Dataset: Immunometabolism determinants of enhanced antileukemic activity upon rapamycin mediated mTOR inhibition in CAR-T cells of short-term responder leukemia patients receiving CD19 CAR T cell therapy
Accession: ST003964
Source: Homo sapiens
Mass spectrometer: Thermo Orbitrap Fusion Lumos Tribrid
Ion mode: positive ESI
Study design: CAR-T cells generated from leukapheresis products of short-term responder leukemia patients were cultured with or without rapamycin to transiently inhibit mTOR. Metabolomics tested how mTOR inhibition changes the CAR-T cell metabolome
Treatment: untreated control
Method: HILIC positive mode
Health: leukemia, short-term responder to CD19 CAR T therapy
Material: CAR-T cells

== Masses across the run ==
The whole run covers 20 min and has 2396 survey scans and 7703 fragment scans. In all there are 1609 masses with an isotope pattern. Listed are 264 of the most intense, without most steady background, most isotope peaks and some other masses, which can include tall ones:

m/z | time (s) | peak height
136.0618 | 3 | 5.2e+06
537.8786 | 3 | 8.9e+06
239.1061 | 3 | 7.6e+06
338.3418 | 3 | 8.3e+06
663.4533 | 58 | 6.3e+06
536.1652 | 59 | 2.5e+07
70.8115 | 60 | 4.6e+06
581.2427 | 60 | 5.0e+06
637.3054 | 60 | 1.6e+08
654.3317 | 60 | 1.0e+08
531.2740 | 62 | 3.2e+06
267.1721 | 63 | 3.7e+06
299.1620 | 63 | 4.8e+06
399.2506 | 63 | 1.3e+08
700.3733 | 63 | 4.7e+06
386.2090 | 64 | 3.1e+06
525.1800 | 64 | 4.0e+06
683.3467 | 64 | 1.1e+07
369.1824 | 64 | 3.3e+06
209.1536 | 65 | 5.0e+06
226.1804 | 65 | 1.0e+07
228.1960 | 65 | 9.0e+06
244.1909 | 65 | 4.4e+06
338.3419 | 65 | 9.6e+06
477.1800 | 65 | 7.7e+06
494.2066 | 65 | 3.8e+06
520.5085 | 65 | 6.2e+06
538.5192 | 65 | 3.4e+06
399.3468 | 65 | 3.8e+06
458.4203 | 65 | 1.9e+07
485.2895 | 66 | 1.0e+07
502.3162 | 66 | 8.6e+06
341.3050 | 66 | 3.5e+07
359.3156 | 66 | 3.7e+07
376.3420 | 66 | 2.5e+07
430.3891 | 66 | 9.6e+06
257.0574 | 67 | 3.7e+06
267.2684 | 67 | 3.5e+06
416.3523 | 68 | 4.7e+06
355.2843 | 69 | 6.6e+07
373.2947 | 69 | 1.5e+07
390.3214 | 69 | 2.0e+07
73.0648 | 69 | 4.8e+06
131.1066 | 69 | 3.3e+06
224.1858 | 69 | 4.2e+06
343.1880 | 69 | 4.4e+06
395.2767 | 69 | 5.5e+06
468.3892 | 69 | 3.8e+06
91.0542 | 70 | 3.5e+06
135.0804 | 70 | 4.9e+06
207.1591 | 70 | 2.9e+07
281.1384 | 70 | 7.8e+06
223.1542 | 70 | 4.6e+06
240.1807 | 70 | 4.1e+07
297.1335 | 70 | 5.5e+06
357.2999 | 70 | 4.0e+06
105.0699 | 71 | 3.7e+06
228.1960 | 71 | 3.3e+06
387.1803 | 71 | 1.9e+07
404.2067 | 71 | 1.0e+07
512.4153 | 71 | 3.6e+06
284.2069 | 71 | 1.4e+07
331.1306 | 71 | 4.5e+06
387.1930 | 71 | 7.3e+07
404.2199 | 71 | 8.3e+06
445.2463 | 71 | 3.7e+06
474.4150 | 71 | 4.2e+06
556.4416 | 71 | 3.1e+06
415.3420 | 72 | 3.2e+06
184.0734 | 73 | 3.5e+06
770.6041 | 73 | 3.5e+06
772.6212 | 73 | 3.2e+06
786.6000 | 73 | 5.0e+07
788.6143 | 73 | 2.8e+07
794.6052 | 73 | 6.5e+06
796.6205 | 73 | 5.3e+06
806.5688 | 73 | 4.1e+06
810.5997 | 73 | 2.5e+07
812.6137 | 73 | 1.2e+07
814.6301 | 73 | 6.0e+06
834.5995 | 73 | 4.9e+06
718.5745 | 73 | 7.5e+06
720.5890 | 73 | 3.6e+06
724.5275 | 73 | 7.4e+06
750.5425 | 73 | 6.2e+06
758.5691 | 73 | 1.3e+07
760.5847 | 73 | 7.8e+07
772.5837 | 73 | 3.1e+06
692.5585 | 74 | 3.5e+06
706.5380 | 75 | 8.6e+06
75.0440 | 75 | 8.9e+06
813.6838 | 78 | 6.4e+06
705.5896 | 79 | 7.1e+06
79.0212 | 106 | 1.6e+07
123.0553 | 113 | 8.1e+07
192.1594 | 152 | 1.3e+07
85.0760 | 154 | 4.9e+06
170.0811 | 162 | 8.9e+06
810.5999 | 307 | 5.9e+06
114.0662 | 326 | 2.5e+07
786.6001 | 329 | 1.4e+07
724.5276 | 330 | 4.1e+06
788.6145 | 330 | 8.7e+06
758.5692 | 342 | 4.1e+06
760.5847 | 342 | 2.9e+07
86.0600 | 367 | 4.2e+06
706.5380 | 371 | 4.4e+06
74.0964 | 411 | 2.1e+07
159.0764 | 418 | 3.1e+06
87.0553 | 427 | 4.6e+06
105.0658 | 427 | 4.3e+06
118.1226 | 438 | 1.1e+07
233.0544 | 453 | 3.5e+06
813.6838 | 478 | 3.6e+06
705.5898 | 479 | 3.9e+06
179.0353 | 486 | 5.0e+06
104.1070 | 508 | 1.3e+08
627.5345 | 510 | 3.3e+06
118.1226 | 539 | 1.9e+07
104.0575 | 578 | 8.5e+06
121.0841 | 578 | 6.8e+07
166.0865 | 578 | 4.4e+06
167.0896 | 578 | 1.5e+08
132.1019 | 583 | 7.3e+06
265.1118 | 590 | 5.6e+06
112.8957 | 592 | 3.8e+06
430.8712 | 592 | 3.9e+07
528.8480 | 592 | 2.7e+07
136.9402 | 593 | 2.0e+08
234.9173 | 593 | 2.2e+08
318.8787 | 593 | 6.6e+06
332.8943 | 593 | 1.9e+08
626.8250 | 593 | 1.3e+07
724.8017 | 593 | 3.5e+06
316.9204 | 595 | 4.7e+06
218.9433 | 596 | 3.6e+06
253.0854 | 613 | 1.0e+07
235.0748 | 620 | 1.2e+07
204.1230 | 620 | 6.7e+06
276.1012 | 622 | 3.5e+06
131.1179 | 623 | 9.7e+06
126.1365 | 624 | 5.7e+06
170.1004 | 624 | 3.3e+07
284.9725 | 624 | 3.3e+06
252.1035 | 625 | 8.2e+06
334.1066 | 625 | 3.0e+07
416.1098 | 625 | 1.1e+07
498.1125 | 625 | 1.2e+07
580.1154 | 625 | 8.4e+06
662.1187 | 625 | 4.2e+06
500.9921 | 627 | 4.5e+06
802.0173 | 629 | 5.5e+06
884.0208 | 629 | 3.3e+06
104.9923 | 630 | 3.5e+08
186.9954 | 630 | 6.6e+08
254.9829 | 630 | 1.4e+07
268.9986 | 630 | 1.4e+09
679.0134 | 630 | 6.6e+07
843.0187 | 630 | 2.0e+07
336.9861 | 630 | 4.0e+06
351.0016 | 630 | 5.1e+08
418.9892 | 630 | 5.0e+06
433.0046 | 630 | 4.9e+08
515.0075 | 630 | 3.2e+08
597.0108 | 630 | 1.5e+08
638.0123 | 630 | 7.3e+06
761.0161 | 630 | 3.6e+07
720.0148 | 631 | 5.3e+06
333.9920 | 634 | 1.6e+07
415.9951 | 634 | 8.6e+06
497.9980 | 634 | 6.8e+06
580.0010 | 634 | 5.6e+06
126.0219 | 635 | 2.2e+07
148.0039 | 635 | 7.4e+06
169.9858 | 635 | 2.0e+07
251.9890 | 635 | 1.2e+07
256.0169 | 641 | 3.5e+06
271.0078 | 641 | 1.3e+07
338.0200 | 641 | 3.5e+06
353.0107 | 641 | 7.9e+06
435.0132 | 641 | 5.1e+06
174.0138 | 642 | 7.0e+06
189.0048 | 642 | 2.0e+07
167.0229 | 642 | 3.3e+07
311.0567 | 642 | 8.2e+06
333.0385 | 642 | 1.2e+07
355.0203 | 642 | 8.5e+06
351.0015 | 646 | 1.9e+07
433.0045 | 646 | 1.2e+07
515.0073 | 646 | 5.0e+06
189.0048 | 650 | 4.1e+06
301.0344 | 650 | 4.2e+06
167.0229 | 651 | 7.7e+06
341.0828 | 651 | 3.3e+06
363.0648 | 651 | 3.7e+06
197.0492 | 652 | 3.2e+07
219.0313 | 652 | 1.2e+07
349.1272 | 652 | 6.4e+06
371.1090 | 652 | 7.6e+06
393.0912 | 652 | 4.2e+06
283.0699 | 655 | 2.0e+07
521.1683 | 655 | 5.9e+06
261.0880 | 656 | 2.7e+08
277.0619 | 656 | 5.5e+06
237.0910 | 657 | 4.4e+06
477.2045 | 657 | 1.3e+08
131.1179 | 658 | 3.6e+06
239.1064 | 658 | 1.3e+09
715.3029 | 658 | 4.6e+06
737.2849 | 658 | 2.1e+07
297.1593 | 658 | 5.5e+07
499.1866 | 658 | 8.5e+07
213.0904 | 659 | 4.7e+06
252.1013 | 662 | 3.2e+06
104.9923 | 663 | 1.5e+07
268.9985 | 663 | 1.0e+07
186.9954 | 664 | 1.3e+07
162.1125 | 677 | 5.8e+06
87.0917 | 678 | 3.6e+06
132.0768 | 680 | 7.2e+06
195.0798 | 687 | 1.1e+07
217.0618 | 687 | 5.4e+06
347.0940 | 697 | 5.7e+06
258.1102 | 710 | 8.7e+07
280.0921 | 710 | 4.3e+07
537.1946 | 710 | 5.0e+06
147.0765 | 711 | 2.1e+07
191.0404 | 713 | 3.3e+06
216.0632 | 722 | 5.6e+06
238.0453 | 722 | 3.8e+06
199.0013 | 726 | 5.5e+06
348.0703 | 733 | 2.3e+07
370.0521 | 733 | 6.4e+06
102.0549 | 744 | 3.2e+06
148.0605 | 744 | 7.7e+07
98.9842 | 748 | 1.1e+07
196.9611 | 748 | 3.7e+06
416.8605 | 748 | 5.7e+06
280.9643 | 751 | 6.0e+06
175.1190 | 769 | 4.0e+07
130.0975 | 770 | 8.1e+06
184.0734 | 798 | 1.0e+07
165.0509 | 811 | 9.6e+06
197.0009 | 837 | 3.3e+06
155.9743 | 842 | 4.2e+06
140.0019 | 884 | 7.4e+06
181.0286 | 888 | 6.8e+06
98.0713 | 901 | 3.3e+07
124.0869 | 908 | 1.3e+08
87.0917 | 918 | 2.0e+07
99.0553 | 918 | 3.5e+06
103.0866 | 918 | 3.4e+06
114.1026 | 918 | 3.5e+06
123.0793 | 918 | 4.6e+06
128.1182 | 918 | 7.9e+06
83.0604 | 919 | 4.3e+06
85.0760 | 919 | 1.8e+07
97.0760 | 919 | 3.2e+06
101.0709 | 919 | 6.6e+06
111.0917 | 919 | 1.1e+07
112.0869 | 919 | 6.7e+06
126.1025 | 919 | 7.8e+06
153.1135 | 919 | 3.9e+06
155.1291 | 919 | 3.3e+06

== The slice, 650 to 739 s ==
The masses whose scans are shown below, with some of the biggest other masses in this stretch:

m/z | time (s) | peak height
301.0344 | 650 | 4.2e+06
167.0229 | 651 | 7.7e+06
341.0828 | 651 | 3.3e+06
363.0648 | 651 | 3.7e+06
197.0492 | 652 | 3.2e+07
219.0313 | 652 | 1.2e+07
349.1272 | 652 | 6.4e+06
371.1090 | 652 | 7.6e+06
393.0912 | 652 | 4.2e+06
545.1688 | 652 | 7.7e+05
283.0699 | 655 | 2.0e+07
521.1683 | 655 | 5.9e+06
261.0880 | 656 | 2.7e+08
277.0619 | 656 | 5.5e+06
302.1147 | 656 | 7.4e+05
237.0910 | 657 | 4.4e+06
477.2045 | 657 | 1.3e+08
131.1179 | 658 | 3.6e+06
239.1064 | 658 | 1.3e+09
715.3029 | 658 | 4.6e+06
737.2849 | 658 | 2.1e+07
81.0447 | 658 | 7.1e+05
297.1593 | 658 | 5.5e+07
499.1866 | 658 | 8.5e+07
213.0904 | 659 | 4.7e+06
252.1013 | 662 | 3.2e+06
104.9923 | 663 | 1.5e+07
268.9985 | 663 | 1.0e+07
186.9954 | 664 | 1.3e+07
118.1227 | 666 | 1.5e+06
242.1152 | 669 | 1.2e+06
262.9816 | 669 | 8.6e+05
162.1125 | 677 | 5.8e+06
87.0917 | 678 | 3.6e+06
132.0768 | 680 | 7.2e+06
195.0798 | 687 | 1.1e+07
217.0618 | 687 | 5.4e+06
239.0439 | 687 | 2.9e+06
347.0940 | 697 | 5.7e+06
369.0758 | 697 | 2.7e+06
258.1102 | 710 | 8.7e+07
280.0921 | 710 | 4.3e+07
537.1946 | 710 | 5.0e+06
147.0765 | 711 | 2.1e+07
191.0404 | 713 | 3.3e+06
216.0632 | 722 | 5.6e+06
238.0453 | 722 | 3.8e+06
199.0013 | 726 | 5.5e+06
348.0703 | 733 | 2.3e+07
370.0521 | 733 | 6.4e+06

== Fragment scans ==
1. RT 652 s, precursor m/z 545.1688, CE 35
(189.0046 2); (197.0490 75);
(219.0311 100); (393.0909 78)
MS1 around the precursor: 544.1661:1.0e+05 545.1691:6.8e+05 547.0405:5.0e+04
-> Formula C24H23F3N8O2S ([M+H]+), rings plus double bonds: 16. No structure assigned.
Fragment ions: 219.0311 C9H4FN4O2+ | 393.0909 C19H14FN6OS+

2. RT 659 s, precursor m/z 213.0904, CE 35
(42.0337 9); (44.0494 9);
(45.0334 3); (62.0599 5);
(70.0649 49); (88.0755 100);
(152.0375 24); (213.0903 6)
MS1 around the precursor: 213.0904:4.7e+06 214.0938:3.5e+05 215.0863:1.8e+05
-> Ion formula C6H17N2O4S+; adduct and structure open.
Fragment ions: 42.0337 C2H4N+ | 44.0494 C2H6N+ | 62.0599 C2H8NO+ | 70.0649 C4H8N+ | 88.0755 C4H10NO+ | 152.0375 C4H10NO3S+ | 213.0903 C6H17N2O4S+ (precursor)

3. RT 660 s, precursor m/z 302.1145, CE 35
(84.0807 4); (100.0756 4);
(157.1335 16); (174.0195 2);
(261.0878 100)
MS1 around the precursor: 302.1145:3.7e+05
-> Ion formula C10H21N3NaO4S+; adduct and structure open. Another ion of the same compound would help confirm this.
Fragment ions: 157.1335 C8H17N2O+ | 261.0878 C8H18N2NaO4S+

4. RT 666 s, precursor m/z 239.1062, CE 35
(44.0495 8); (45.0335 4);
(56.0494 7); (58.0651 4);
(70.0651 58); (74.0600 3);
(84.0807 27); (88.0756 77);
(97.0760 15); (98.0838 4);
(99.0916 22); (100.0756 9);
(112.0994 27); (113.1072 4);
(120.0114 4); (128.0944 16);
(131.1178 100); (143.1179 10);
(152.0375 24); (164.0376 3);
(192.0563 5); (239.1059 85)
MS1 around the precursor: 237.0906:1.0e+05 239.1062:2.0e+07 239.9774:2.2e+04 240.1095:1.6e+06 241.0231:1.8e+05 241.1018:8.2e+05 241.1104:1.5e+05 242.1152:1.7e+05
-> 4-(2-Hydroxyethyl)-1-piperazineethanesulfonic acid, C8H18N2O4S, [M+H]+, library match (level 2). SMILES C(CS(=O)(=O)[O-])N1CC[NH+](CCO)CC1.
Fragment ions: 44.0495 C2H6N+ | 45.0335 C2H5O+ | 58.0651 C3H8N+ | 70.0651 C4H8N+ | 84.0807 C5H10N+ | 88.0756 C4H10NO+ | 97.0760 C5H9N2+ | 99.0916 C5H11N2+ | 100.0756 C5H10NO+ | 131.1178 C6H15N2O+ | 143.1179 C7H15N2O+ | 152.0375 C4H10NO3S+ | 164.0376 C5H10NO3S+ | 239.1059 C8H19N2O4S+ (precursor)

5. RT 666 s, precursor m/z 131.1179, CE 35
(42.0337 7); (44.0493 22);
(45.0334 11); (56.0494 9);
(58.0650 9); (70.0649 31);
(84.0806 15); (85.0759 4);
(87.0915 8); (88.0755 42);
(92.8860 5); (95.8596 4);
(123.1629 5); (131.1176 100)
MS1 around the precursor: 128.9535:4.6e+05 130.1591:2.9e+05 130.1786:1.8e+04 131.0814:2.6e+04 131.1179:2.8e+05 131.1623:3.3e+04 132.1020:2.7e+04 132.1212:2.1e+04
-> Appears at about the same time as scan 4, whose fragments include this mass, so it may be a piece broken off in the ion source. Going by this scan only: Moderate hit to 1-Piperazineethanol, OCCN1CCNCC1; C6H14N2O as [M+H]+. The formula is firmer than the structure.
Fragment ions: 42.0337 C2H4N+ | 44.0493 C2H6N+ | 45.0334 C2H5O+ | 56.0494 C3H6N+ | 58.0650 C3H8N+ | 70.0649 C4H8N+ | 84.0806 C5H10N+ | 85.0759 C4H9N2+ | 87.0915 C4H11N2+ | 88.0755 C4H10NO+ | 131.1176 C6H15N2O+ (precursor)

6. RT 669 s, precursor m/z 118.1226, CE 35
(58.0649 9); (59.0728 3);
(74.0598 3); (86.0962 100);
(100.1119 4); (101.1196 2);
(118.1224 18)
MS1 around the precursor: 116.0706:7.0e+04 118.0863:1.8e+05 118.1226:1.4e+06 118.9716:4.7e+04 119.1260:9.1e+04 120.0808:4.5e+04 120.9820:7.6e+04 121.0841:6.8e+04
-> Ion formula C6H16NO+; adduct and structure open.
Fragment ions: 58.0649 C3H8N+ | 86.0962 C5H12N+ | 118.1224 C6H16NO+ (precursor)

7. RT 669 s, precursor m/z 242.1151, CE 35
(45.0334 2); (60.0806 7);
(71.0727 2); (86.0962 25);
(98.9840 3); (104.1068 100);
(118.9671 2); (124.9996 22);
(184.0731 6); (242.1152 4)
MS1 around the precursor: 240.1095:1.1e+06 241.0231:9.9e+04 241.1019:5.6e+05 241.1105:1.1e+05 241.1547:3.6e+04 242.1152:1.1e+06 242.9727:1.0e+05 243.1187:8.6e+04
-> Likely formula C8H20NO5P ([M+H]+, ion C8H21NO5P+).
Possible structures (probability): C[N+](C)(C)CCOP(=O)(O)OCCCO as [M+H]+: 0.17 | CC(O)COP(=O)([O-])OCC[N+](C)(C)C as [M+H]+ (in silico): 0.10 | CC(CO)OP(=O)([O-])OCC[N+](C)(C)C as [M+H]+ (in silico): 0.05 | not listed: 0.68
Fragment ions: 60.0806 C3H10N+ | 86.0962 C5H12N+ | 104.1068 C5H14NO+ | 124.9996 C2H6O4P+ | 184.0731 C5H15NO4P+ | 242.1152 C8H21NO5P+ (precursor)

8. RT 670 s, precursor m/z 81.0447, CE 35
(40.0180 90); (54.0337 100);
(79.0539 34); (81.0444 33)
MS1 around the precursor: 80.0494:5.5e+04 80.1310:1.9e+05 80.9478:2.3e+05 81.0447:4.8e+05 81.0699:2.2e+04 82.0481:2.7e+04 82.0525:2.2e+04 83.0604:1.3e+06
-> Ion formula C4H5N2+; adduct and structure open.
Fragment ions: 40.0180 C2H2N+ | 54.0337 C3H4N+ | 81.0444 C4H5N2+ (precursor)

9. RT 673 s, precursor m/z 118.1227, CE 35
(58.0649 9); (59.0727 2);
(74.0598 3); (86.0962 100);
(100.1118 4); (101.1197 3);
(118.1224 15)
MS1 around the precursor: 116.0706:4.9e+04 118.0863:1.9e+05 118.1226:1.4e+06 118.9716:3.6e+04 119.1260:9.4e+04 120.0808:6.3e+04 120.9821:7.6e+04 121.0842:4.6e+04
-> Ion formula C6H16NO+; adduct and structure open.
Fragment ions: 58.0649 C3H8N+ | 86.0962 C5H12N+ | 118.1224 C6H16NO+ (precursor)

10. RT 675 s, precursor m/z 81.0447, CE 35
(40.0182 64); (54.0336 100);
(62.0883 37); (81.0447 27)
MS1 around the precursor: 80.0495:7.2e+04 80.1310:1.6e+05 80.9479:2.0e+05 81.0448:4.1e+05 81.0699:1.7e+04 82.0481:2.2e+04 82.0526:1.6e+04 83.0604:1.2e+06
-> Ion formula C4H5N2+; adduct and structure open.
Fragment ions: 40.0182 C2H2N+ | 54.0336 C3H4N+ | 81.0447 C4H5N2+ (precursor)

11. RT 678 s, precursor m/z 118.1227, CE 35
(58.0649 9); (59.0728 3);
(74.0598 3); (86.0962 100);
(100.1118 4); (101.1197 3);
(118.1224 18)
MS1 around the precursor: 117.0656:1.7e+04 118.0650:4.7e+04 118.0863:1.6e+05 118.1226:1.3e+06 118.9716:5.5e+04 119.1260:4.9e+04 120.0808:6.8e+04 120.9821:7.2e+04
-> Ion formula C6H16NO+; adduct and structure open.
Fragment ions: 58.0649 C3H8N+ | 86.0962 C5H12N+ | 118.1224 C6H16NO+ (precursor)

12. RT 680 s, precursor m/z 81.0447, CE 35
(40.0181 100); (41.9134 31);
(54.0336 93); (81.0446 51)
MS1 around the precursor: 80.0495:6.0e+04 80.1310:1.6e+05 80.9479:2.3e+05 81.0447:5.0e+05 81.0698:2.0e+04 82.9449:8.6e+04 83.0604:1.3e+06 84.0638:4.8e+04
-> Ion formula C4H5N2+; adduct and structure open.
Fragment ions: 40.0181 C2H2N+ | 54.0336 C3H4N+ | 81.0446 C4H5N2+ (precursor)

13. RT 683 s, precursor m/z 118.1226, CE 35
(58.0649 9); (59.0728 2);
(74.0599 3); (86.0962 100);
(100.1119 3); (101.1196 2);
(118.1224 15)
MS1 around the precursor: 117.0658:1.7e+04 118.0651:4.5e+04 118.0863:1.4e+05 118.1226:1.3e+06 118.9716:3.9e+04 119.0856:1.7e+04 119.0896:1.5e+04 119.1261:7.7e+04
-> Ion formula C6H16NO+; adduct and structure open.
Fragment ions: 58.0649 C3H8N+ | 86.0962 C5H12N+ | 118.1224 C6H16NO+ (precursor)

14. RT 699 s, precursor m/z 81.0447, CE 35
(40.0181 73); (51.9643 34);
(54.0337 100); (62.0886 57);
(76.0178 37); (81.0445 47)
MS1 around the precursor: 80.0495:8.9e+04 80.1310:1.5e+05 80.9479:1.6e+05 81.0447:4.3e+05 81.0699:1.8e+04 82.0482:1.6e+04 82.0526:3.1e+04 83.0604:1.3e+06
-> Ion formula C4H5N2+; adduct and structure open.
Fragment ions: 40.0181 C2H2N+ | 54.0337 C3H4N+ | 81.0445 C4H5N2+ (precursor)

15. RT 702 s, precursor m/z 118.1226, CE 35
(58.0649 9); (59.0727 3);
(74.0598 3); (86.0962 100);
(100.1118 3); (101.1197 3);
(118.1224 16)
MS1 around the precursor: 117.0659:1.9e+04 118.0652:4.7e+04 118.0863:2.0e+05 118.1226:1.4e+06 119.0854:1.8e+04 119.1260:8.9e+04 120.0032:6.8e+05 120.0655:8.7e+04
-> Ion formula C6H16NO+; adduct and structure open.
Fragment ions: 58.0649 C3H8N+ | 86.0962 C5H12N+ | 118.1224 C6H16NO+ (precursor)

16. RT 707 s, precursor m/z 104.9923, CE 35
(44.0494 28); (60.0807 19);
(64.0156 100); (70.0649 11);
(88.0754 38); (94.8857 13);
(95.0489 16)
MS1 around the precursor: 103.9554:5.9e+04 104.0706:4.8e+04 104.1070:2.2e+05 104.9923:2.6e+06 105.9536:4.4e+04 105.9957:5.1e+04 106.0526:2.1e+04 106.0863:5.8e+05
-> No annotation.

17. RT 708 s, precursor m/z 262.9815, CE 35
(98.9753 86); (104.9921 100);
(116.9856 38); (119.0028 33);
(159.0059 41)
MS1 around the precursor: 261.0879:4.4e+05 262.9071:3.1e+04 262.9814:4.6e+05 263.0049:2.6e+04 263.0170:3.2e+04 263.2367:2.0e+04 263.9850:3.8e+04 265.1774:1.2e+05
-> Reads as inorganic or metal-containing ion. This scan alone may not settle the call.

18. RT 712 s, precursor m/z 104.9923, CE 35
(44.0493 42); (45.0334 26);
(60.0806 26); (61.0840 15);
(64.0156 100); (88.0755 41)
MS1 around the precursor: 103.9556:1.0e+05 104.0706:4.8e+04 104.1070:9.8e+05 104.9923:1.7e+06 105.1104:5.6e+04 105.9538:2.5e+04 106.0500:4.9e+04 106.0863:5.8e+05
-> Unknown.

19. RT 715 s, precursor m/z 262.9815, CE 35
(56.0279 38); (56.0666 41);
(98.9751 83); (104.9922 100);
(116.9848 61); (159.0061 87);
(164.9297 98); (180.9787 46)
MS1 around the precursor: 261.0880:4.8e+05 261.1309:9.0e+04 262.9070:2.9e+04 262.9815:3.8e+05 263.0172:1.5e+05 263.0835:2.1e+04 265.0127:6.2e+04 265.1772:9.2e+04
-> Reads as inorganic or metal-containing ion.

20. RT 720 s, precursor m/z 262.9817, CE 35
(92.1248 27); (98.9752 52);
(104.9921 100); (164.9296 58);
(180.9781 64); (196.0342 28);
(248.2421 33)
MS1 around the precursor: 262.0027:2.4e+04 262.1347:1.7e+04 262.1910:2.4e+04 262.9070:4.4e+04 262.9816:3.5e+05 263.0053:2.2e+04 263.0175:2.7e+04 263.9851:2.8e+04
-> Reads as inorganic or metal-containing ion.

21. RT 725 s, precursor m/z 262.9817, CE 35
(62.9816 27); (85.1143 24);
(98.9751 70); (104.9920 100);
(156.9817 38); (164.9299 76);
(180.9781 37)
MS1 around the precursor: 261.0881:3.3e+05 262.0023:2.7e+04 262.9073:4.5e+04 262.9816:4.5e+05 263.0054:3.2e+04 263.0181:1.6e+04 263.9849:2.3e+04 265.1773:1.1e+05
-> Reads as inorganic or metal-containing ion.

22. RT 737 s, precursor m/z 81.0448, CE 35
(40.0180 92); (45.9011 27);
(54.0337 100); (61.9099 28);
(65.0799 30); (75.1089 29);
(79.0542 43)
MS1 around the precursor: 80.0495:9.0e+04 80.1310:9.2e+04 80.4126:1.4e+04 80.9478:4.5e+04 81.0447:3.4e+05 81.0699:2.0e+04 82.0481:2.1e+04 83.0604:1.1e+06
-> Ion formula C4H5N2+; adduct and structure open. This scan alone may not settle the call.
Fragment ions: 40.0180 C2H2N+ | 54.0337 C3H4N+

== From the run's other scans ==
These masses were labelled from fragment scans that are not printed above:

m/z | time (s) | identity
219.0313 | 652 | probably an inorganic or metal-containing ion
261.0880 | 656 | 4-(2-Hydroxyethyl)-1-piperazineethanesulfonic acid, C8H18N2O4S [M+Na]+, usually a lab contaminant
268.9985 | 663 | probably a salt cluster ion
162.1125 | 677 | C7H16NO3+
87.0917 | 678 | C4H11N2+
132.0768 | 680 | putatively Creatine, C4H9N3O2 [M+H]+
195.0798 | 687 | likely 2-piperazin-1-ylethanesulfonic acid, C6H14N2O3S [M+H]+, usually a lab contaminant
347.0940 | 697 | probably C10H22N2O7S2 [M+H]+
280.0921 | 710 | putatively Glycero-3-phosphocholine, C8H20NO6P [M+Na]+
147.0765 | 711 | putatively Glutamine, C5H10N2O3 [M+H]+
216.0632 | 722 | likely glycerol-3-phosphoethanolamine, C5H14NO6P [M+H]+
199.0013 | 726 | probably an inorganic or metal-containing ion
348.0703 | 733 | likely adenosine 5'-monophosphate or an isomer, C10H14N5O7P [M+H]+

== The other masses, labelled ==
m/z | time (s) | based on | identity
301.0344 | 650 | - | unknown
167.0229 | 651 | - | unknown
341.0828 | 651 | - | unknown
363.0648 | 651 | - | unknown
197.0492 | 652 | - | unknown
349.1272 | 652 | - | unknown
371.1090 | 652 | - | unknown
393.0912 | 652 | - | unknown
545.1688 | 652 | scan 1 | probably C24H23F3N8O2S [M+H]+
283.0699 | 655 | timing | probably [M+2Na-H]+ of the molecule that gives 261.0880 (C8H18N2O4S), usually a lab contaminant
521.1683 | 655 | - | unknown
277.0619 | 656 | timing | probably [M+K]+ of the molecule that gives 261.0880 (C8H18N2O4S), usually a lab contaminant
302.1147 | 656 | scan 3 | probably C10H21N3NaO4S+
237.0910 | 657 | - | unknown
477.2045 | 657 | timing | probably [2M+H]+ of the molecule that gives 239.1064 (C8H18N2O4S), usually a lab contaminant
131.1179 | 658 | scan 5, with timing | tentatively 1-Piperazineethanol or an isomer, C6H14N2O [M+H]+, usually a lab contaminant, though it may just be an in-source fragment of the molecule that gives 239.1064 (C8H18N2O4S), usually a lab contaminant
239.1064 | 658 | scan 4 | putatively 4-(2-Hydroxyethyl)-1-piperazineethanesulfonic acid, C8H18N2O4S [M+H]+, usually a lab contaminant
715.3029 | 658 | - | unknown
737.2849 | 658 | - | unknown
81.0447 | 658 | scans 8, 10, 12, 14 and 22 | C4H5N2+
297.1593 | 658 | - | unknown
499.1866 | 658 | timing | probably [2M+Na]+ of the molecule that gives 239.1064 (C8H18N2O4S), usually a lab contaminant
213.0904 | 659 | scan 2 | C6H17N2O4S+
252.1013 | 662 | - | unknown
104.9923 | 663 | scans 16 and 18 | unknown
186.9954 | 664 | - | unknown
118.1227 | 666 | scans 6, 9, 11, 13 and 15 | C6H16NO+
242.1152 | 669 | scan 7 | probably C8H20NO5P [M+H]+
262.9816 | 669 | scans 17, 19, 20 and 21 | probably an inorganic or metal-containing ion
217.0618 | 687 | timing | probably [M+Na]+ of the molecule that gives 195.0798 (likely 2-piperazin-1-ylethanesulfonic acid), usually a lab contaminant
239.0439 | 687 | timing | probably [M+2Na-H]+ of the molecule that gives 195.0798 (likely 2-piperazin-1-ylethanesulfonic acid), usually a lab contaminant
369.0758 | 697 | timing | probably [M+Na]+ of the molecule that gives 347.0940 (C10H22N2O7S2)
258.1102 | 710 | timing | probably [M+H]+ of the molecule that gives 280.0921 (putatively Glycero-3-phosphocholine)
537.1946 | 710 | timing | probably [2M+Na]+ of the molecule that gives 280.0921 (putatively Glycero-3-phosphocholine)
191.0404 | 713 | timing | probably [M+2Na-H]+ of the molecule that gives 147.0765 (putatively Glutamine)
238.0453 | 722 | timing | probably [M+Na]+ of the molecule that gives 216.0632 (likely glycerol-3-phosphoethanolamine)
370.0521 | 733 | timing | probably [M+Na]+ of the molecule that gives 348.0703 (likely adenosine 5'-monophosphate or an isomer)

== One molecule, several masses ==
- At 656 s, 3 masses probably come from one molecule, 4-(2-Hydroxyethyl)-1-piperazineethanesulfonic acid (C8H18N2O4S), usually a lab contaminant: 261.0880 [M+Na]+, 277.0619 [M+K]+ and 283.0699 [M+2Na-H]+.
- At 658 s, 3 masses probably come from one molecule, putatively 4-(2-Hydroxyethyl)-1-piperazineethanesulfonic acid (C8H18N2O4S), usually a lab contaminant: 239.1064 [M+H]+, 477.2045 [2M+H]+ and 499.1866 [2M+Na]+.
- At 687 s, 3 masses probably come from one molecule, likely 2-piperazin-1-ylethanesulfonic acid (C6H14N2O3S), usually a lab contaminant: 195.0798 [M+H]+, 217.0618 [M+Na]+ and 239.0439 [M+2Na-H]+.
- At 697 s, 2 masses probably come from one molecule, C10H22N2O7S2: 347.0940 [M+H]+ and 369.0758 [M+Na]+.
- At 710 s, 3 masses probably come from one molecule, putatively Glycero-3-phosphocholine (C8H20NO6P): 280.0921 [M+Na]+, 258.1102 [M+H]+ and 537.1946 [2M+Na]+.
- At 711 s, 2 masses probably come from one molecule, putatively Glutamine (C5H10N2O3): 147.0765 [M+H]+ and 191.0404 [M+2Na-H]+.
- At 722 s, 2 masses probably come from one molecule, likely glycerol-3-phosphoethanolamine (C5H14NO6P): 216.0632 [M+H]+ and 238.0453 [M+Na]+.
- At 733 s, 2 masses probably come from one molecule, likely adenosine 5'-monophosphate or an isomer (C10H14N5O7P): 348.0703 [M+H]+ and 370.0521 [M+Na]+.